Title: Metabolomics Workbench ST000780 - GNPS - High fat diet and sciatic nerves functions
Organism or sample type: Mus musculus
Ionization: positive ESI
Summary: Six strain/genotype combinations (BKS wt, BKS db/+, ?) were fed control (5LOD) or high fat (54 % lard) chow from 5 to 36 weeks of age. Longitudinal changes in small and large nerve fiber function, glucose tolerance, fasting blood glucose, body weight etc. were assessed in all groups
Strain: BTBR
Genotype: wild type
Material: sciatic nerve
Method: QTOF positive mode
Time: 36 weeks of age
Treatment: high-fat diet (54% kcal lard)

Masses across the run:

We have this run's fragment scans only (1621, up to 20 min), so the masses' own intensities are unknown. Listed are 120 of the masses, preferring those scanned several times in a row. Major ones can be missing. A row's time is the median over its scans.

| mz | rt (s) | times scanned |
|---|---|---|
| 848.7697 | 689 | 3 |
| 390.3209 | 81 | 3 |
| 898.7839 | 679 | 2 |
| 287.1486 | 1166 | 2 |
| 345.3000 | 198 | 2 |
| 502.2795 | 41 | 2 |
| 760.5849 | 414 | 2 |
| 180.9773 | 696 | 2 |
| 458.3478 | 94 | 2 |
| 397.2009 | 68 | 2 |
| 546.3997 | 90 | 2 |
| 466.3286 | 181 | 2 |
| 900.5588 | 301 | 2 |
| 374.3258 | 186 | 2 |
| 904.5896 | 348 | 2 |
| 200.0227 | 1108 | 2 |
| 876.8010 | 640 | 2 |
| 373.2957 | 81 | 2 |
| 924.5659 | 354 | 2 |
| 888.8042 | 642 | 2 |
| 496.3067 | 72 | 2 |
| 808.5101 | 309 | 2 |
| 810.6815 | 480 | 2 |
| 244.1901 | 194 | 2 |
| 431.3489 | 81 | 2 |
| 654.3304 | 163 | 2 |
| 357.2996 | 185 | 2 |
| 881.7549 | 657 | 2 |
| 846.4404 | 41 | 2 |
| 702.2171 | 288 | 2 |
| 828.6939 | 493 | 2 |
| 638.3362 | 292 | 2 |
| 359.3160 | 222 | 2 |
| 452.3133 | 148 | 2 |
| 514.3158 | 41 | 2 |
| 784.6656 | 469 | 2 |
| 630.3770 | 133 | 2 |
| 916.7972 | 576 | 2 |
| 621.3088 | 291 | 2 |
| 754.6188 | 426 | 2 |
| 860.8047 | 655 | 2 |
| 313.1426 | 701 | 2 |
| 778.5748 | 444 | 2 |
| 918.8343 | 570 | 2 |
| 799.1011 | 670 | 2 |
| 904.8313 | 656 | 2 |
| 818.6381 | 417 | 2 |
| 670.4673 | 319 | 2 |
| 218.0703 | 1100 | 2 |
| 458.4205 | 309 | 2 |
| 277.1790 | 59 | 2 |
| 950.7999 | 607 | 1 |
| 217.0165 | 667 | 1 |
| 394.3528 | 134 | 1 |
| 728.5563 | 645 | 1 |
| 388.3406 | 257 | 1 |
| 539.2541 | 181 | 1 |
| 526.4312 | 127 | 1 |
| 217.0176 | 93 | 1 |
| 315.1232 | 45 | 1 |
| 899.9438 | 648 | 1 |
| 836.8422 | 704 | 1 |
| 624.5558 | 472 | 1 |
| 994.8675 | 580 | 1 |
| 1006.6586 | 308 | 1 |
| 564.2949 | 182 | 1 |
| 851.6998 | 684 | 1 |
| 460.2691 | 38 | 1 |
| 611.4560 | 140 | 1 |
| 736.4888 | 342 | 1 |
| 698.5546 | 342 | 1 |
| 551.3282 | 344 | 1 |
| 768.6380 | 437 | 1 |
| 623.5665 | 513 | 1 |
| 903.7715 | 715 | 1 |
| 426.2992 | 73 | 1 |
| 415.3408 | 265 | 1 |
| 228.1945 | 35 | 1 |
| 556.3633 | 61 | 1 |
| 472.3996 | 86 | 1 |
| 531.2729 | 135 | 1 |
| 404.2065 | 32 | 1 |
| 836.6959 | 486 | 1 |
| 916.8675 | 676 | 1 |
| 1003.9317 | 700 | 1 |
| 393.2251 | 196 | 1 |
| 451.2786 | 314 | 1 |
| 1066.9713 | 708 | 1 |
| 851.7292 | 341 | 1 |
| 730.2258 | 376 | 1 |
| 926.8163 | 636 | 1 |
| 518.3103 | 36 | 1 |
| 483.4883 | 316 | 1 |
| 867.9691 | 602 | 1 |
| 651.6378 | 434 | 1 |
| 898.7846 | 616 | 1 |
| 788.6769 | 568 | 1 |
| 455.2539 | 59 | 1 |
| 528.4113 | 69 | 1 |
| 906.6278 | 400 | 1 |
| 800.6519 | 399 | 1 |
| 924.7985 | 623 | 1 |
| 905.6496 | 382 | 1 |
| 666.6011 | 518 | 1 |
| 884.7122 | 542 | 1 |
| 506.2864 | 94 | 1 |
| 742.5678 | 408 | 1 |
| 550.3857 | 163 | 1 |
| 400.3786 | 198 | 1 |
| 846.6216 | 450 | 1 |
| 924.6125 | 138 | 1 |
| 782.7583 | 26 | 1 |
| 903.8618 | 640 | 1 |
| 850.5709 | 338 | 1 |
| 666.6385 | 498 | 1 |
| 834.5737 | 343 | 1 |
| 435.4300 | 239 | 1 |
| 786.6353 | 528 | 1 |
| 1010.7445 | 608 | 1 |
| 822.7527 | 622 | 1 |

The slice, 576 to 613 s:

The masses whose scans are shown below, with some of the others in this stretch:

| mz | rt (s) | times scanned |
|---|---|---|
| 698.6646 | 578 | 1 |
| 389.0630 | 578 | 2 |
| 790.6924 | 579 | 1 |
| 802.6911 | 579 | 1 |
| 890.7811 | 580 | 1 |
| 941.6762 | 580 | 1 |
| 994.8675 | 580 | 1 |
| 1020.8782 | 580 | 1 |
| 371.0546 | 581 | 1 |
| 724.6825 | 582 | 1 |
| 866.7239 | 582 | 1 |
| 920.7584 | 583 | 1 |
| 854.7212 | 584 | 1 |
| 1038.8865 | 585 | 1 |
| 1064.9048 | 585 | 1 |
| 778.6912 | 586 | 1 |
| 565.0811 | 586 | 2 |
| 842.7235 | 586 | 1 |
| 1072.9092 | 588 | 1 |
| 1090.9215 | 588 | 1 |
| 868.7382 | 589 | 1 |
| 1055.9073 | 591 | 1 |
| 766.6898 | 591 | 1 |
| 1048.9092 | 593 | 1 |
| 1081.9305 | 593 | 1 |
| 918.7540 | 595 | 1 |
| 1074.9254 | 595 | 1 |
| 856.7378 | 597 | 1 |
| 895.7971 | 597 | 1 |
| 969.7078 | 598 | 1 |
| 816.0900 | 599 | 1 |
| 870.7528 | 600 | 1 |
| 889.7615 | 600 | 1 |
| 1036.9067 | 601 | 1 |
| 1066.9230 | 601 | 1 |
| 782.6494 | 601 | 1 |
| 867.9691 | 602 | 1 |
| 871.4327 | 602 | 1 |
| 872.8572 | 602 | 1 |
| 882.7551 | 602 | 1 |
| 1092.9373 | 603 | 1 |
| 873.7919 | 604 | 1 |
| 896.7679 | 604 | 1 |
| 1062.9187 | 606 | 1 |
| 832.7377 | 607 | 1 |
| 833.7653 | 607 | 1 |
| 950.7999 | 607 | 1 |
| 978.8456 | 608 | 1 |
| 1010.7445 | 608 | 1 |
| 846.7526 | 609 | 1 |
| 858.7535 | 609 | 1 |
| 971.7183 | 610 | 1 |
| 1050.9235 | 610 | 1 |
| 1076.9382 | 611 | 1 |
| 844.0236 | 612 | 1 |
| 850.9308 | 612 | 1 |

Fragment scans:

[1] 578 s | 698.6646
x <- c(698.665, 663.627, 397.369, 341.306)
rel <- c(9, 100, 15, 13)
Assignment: Best ion formula, uncertain: C43H88NO5+.
Fragment ions: 341.306 C21H41O3+; 397.369 C25H49O3+; 663.627 C43H83O4+ loss of H2O + NH3; 698.665 C43H88NO5+ precursor

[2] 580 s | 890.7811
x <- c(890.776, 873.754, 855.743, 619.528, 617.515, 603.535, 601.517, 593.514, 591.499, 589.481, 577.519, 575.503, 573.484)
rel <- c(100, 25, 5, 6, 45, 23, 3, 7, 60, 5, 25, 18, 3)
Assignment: Best ion formula, uncertain: C55H104NO7+.
Fragment ions: 575.503 C37H67O4+; 577.519 C37H69O4+; 589.481 C37H65O5+; 591.499 C37H67O5+; 593.514 C37H69O5+; 601.517 C39H69O4+; 603.535 C39H71O4+; 617.515 C39H69O5+; 619.528 C39H71O5+; 855.743 C55H99O6+ loss of H2O + NH3; 873.754 C55H101O7+ loss of NH3; 890.776 C55H104NO7+ precursor

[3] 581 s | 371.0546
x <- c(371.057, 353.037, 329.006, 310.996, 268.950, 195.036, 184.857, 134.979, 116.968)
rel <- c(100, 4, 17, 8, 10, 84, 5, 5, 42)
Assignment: Reads as metal adduct ion. (p = 0.78)

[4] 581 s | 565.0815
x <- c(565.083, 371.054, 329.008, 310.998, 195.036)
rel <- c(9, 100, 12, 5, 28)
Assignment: Ranked ion formulas (unconfirmed): C27H22N2O8PS+, score 0.13.

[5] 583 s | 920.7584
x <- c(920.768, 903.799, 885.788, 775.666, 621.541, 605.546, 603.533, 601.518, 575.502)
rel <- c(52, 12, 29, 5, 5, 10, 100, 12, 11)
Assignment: Best ion formula, uncertain: C59H100NO6+.

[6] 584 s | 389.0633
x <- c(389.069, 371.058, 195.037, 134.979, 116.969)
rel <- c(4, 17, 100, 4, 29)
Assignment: The ion at 195.037 would be the monomer if this is a proton-bound dimer. Ranked ion formulas (unconfirmed): C14H17N2O9S+, score 0.10.

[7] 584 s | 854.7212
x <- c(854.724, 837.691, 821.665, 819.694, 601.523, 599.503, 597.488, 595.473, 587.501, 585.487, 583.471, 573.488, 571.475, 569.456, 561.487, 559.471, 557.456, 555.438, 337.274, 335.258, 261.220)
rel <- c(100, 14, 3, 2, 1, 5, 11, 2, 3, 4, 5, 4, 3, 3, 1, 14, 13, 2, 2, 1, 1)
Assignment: Ion formula C54H96NO6+; adduct and structure open. (p = 0.98). Class: Glycerolipids.
Fragment ions: 261.220 C18H29O+; 335.258 C21H35O3+; 337.274 C21H37O3+; 555.438 C36H59O4+; 557.456 C36H61O4+; 559.471 C36H63O4+; 561.487 C36H65O4+; 569.456 C37H61O4+; 571.475 C37H63O4+; 573.488 C37H65O4+; 583.471 C38H63O4+; 585.487 C38H65O4+; 587.501 C38H67O4+; 595.473 C39H63O4+; 597.488 C39H65O4+; 599.503 C39H67O4+; 601.523 C39H69O4+; 854.724 C54H96NO6+ precursor

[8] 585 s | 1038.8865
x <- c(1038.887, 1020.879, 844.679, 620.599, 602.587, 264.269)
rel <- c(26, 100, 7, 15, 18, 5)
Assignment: C62H120NO10+; most likely C62H119NO10 as [M+H]+. No structure assigned. (p = 0.98). Class: Sphingolipids.
Fragment ions: 264.269 C18H34N+; 602.587 C40H76NO2+; 620.599 C40H78NO3+; 1020.879 C62H118NO9+ loss of H2O; 1038.887 C62H120NO10+ precursor

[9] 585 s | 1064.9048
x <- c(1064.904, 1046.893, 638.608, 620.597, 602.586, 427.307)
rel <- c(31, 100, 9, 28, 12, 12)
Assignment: C64H122NO10+; most likely C64H121NO10 as [M+H]+. No structure assigned. (p = 0.98). Class: Sphingolipids.
Candidates for C64H121NO10 [M+H]+, with the chance of each: 0.29 CCCCCCC=CCCCCCCCCCC(=O)OC1C(OCC(NC(=O)C(O)CCCCCCCCCCCCCCCCCCCC)C(O)C=CCCCCCCCCCCCCC)OC(CO)C(O)C1O; 0.71 something else
Fragment ions: 427.307 C24H43O6+; 602.586 C40H76NO2+; 620.597 C40H78NO3+; 638.608 C40H80NO4+; 1046.893 C64H120NO9+ loss of H2O; 1064.904 C64H122NO10+ precursor

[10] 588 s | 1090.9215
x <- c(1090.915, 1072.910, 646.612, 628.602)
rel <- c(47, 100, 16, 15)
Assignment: [M+H]+ of C66H123NO10; a weak lead is CCCCCCC=CCCCCCCCCCC(=O)OC1C(OCC(NC(=O)C(O)CCCCCCCCCCCCCCC=CCCCCCCCC)C(O)C=CCCCCCCCCCCC)OC(CO)C(O)C1O or something close to it. (p = 0.53). Class: Sphingolipids.
Fragment ions: 628.602 C42H78NO2+; 646.612 C42H80NO3+; 1072.910 C66H122NO9+ loss of H2O; 1090.915 C66H124NO10+ precursor

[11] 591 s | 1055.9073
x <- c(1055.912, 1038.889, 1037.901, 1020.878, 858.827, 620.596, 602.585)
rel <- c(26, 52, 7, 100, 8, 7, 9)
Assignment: C62H123N2O10+; most likely C62H119NO10 as [M+NH4]+. No structure assigned. (p = 0.97).
Candidates for C62H119NO10 [M+NH4]+, with the chance of each: 0.22 CCCCCCCCCCCCCC=CC(O)C(COC1OC(CO)C(O)C(O)C1OC(=O)CCCCCCCCCCCCCCC)NC(=O)C(O)CCCCCCCCCCCCCCCCCCCC; 0.15 CCCCCCCCCCCCCC=CC(O)C(COC1OC(CO)C(O)C(O)C1O)NC(=O)CCCCCCCCCCCCCCCCCCCCCOC(=O)CCCCCCCCCCCCCCC (in silico); 0.04 CCCCCCCCCC=CC(O)C(COC1OC(CO)C(O)C(O)C1O)NC(=O)CCCCCCCCCCCCCCCCCCCCCCCCCOC(=O)CCCCCCCCCCCCCCC; 0.59 something else
Fragment ions: 602.585 C40H76NO2+; 620.596 C40H78NO3+; 858.827 C56H108NO4+; 1020.878 C62H118NO9+ loss of H2O + NH3; 1037.901 C62H121N2O9+ loss of H2O; 1038.889 C62H120NO10+ loss of NH3; 1055.912 C62H123N2O10+ precursor

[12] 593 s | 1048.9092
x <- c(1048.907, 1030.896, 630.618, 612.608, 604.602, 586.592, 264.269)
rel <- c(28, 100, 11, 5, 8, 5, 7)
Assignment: Best ion formula, uncertain: C64H122NO9+. (p = 0.89).
Fragment ions: 264.269 C18H34N+; 586.592 C40H76NO+; 604.602 C40H78NO2+; 612.608 C42H78NO+; 630.618 C42H80NO2+; 1030.896 C64H120NO8+ loss of H2O; 1048.907 C64H122NO9+ precursor

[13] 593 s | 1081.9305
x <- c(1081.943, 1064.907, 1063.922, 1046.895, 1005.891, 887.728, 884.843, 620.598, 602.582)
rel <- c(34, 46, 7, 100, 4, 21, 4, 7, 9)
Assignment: C64H125N2O10+; most likely C64H121NO10 as [M+NH4]+. No structure assigned. (p = 0.97).
Candidates for C64H121NO10 [M+NH4]+, with the chance of each: 0.09 CCCCCCCCCCCCCC=CC(O)C(COC1OC(CO)C(O)C(O)C1O)NC(=O)CCCCCCCCCC=CCCCCCCCCCCCCCCOC(=O)CCCCCCCCCCCCC; 0.05 CCCCCCC=CCCCCCCCCCC(=O)OC1C(OCC(NC(=O)C(O)CCCCCCCCCCCCCCCCCCCC)C(O)C=CCCCCCCCCCCCCC)OC(CO)C(O)C1O; 0.04 CCCCCCCCC=CCCCCCCCC(=O)OCCCCCCCCCCCCCCCCCCCCCCCCCC(=O)NC(COC1OC(CO)C(O)C(O)C1O)C(O)C=CCCCCCCCCC; 0.04 CCCCCCCCC=CCCCCCCCC(=O)OCCCCCCCCCCCCCCCCCCCCCC(=O)NC(COC1OC(CO)C(O)C(O)C1O)C(O)C=CCCCCCCCCCCCCC (in silico); 0.03 CCCCCCCCC=CCCCCCCCC(=O)OCCCCCCCCCCCCCCCCCCCCCCCC(=O)NC(COC1OC(CO)C(O)C(O)C1O)C(O)C=CCCCCCCCCCCC (in silico); 0.75 something else
Fragment ions: 620.598 C40H78NO3+; 884.843 C58H110NO4+; 887.728 C50H99N2O10+; 1046.895 C64H120NO9+ loss of H2O + NH3; 1063.922 C64H123N2O9+ loss of H2O; 1064.907 C64H122NO10+ loss of NH3; 1081.943 C64H125N2O10+ precursor

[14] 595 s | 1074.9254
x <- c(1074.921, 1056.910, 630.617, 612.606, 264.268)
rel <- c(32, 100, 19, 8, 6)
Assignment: C66H124NO9+; most likely C66H123NO9 as [M+H]+. No structure assigned.

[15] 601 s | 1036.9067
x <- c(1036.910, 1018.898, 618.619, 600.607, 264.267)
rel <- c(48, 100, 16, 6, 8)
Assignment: Probably HexCer 57:2;O3, C63H121NO9, as [M+H]+. (p = 0.79).
Fragment ions: 264.267 C18H34N+; 600.607 C41H78NO+; 618.619 C41H80NO2+; 1018.898 C63H120NO8+ loss of H2O; 1036.910 C63H122NO9+ precursor

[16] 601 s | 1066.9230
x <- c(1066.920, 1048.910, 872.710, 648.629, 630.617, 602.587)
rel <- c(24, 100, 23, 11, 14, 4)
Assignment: [M+H]+ of C64H123NO10; a weak lead is CCCCCCCCCCCC=CC(O)C(COC1OC(CO)C(O)C(O)C1OC(=O)CCCCCCCCCCCCCCC)NC(=O)C(O)CCCCCCCCCCCCCCCCCCCCCCCC or something close to it. (p = 0.53). Class: Sphingolipids.
Fragment ions: 602.587 C40H76NO2+; 630.617 C42H80NO2+; 648.629 C42H82NO3+; 1048.910 C64H122NO9+ loss of H2O; 1066.920 C64H124NO10+ precursor

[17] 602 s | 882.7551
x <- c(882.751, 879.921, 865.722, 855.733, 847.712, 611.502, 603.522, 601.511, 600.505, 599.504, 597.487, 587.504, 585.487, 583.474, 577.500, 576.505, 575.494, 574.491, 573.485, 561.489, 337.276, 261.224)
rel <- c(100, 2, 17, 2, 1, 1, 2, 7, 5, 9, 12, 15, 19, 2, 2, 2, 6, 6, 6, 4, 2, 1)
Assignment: Ion formula C56H100NO6+; adduct and structure open. (p = 0.99). Class: Glycerolipids.
Fragment ions: 337.276 C21H37O3+; 561.489 C36H65O4+; 573.485 C37H65O4+; 575.494 C36H65NO4+•; 577.500 C40H65O2+; 583.474 C38H63O4+; 585.487 C38H65O4+; 587.504 C38H67O4+; 597.487 C39H65O4+; 599.504 C39H67O4+; 601.511 C38H67NO4+•; 611.502 C40H67O4+; 882.751 C56H100NO6+ precursor

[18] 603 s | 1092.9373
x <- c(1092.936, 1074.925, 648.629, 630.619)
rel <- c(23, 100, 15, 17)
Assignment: C66H126NO10+; most likely C66H125NO10 as [M+H]+. No structure assigned. (p = 0.99). Class: Sphingolipids.
Candidates for C66H125NO10 [M+H]+, with the chance of each: 0.15 CCCCCCC=CCCCCCCCCCC(=O)OC1C(OCC(NC(=O)C(O)CCCCCCCCCCCCCCCCCCCCCC)C(O)C=CCCCCCCCCCCCCC)OC(CO)C(O)C1O; 0.85 something else
Fragment ions: 630.619 C42H80NO2+; 648.629 C42H82NO3+; 1074.925 C66H124NO9+ loss of H2O; 1092.936 C66H126NO10+ precursor

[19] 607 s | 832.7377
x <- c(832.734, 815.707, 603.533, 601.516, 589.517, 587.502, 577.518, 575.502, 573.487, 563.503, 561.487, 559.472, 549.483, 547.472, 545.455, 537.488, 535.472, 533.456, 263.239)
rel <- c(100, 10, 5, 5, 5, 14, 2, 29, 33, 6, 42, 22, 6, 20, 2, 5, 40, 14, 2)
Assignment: Ion formula C52H98NO6+; adduct and structure open. (p = 1.00). Class: Glycerolipids.
Fragment ions: 263.239 C18H31O+; 533.456 C34H61O4+; 535.472 C34H63O4+; 537.488 C34H65O4+; 545.455 C35H61O4+; 547.472 C35H63O4+; 559.472 C36H63O4+; 561.487 C36H65O4+; 563.503 C36H67O4+; 573.487 C37H65O4+; 575.502 C37H67O4+; 577.518 C37H69O4+; 587.502 C38H67O4+; 589.517 C38H69O4+; 601.516 C39H69O4+; 603.533 C39H71O4+; 832.734 C52H98NO6+ precursor

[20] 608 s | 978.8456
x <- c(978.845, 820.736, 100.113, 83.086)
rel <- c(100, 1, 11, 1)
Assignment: Ion formula C63H112NO6+; adduct and structure open. (p = 0.95).
Fragment ions: 83.086 C6H11+; 820.736 C51H98NO6+; 978.845 C63H112NO6+ precursor

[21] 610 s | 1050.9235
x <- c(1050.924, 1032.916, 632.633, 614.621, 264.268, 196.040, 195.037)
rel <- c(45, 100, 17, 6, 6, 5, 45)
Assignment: C64H124NO9+; most likely C64H123NO9 as [M+H]+. No structure assigned. (p = 0.95).
Candidates for C64H123NO9 [M+H]+, with the chance of each: 0.17 CCCCCCCCCCCCCC=CC(O)C(COC1OC(CO)C(O)C(O)C1OC(=O)CCCCCCCCCCCCCCC)NC(=O)CCCCCCCCCCCCCCCCCCCCCCC (in silico); 0.06 CCCCCCCCCCCCCC=CC(O)C(COC1OC(COC(=O)CCCCCCCCCCCCCCC)C(O)C(O)C1O)NC(=O)CCCCCCCCCCCCCCCCCCCCCCC (in silico); 0.77 something else
Fragment ions: 264.268 C18H34N+; 614.621 C42H80NO+; 632.633 C42H82NO2+; 1032.916 C64H122NO8+ loss of H2O; 1050.924 C64H124NO9+ precursor

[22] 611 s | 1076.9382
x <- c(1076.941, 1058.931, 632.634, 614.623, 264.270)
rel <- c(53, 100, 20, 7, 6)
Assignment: [M+H]+ of HexCer 60:3;O3, C66H125NO9. (p = 0.94).
Fragment ions: 264.270 C18H34N+; 614.623 C42H80NO+; 632.634 C42H82NO2+; 1058.931 C66H124NO8+ loss of H2O; 1076.941 C66H126NO9+ precursor

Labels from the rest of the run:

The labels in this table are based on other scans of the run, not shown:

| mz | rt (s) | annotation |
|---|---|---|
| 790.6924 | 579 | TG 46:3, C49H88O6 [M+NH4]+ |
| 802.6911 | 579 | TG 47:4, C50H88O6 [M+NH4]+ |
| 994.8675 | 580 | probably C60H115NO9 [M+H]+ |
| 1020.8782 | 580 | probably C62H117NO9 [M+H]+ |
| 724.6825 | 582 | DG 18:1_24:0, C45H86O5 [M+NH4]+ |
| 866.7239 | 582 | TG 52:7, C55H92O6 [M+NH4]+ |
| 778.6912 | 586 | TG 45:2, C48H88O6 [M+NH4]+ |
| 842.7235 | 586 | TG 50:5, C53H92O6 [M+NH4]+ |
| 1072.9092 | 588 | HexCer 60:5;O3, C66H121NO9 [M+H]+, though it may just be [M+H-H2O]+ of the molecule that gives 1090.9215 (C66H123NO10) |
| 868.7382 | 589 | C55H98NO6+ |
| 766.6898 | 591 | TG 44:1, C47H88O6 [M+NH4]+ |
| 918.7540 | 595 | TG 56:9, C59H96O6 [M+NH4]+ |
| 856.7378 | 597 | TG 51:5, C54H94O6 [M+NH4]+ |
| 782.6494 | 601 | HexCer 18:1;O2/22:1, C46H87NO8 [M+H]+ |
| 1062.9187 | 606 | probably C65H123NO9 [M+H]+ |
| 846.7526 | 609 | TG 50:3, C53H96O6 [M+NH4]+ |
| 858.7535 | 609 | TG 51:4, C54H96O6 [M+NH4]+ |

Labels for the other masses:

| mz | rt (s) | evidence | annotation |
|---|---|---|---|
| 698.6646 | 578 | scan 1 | tentatively C43H88NO5+ |
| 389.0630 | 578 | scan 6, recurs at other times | no label (perhaps background, or a peak's tail) |
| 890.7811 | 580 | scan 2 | tentatively C55H104NO7+ |
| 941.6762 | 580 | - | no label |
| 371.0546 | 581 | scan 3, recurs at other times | probably a metal adduct ion (perhaps background, or a peak's tail) |
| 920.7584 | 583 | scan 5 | perhaps an isotope peak of C59H100NO6+ |
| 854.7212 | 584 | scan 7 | C54H96NO6+ |
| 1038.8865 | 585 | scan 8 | probably C62H119NO10 [M+H]+ |
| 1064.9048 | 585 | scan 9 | probably C64H121NO10 [M+H]+ |
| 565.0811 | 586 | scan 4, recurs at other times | no label (perhaps background, or a peak's tail) |
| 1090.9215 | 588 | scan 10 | tentatively CCCCCCC=CCCCCCCCCCC(=O)OC1C(OCC(NC(=O)C(O)CCCCCCCCCCCCCCC=CCCCCCCCC)C(O)C=CCCCCCCCCCCC)OC(CO)C(O)C1O or an isomer, C66H123NO10 [M+H]+ |
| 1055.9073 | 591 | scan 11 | probably C62H119NO10 [M+NH4]+ |
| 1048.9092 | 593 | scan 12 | tentatively C64H122NO9+ |
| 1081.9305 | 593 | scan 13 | probably C64H121NO10 [M+NH4]+ |
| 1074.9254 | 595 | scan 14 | probably C66H123NO9 [M+H]+ |
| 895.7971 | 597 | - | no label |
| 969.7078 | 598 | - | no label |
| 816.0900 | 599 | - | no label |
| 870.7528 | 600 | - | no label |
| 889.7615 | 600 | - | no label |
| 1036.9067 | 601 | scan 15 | likely HexCer 57:2;O3, C63H121NO9 [M+H]+ |
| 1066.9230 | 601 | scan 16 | tentatively CCCCCCCCCCCC=CC(O)C(COC1OC(CO)C(O)C(O)C1OC(=O)CCCCCCCCCCCCCCC)NC(=O)C(O)CCCCCCCCCCCCCCCCCCCCCCCC or an isomer, C64H123NO10 [M+H]+ |
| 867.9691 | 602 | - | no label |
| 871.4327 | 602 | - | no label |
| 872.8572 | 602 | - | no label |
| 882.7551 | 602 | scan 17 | C56H100NO6+ |
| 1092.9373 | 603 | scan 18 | probably C66H125NO10 [M+H]+ |
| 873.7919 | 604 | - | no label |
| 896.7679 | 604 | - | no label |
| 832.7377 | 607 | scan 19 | C52H98NO6+ |
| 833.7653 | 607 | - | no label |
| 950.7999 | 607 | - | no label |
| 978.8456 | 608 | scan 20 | C63H112NO6+ |
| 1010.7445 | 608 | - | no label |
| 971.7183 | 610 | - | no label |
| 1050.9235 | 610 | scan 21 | probably C64H123NO9 [M+H]+ |
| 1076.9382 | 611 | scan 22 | HexCer 60:3;O3, C66H125NO9 [M+H]+ |
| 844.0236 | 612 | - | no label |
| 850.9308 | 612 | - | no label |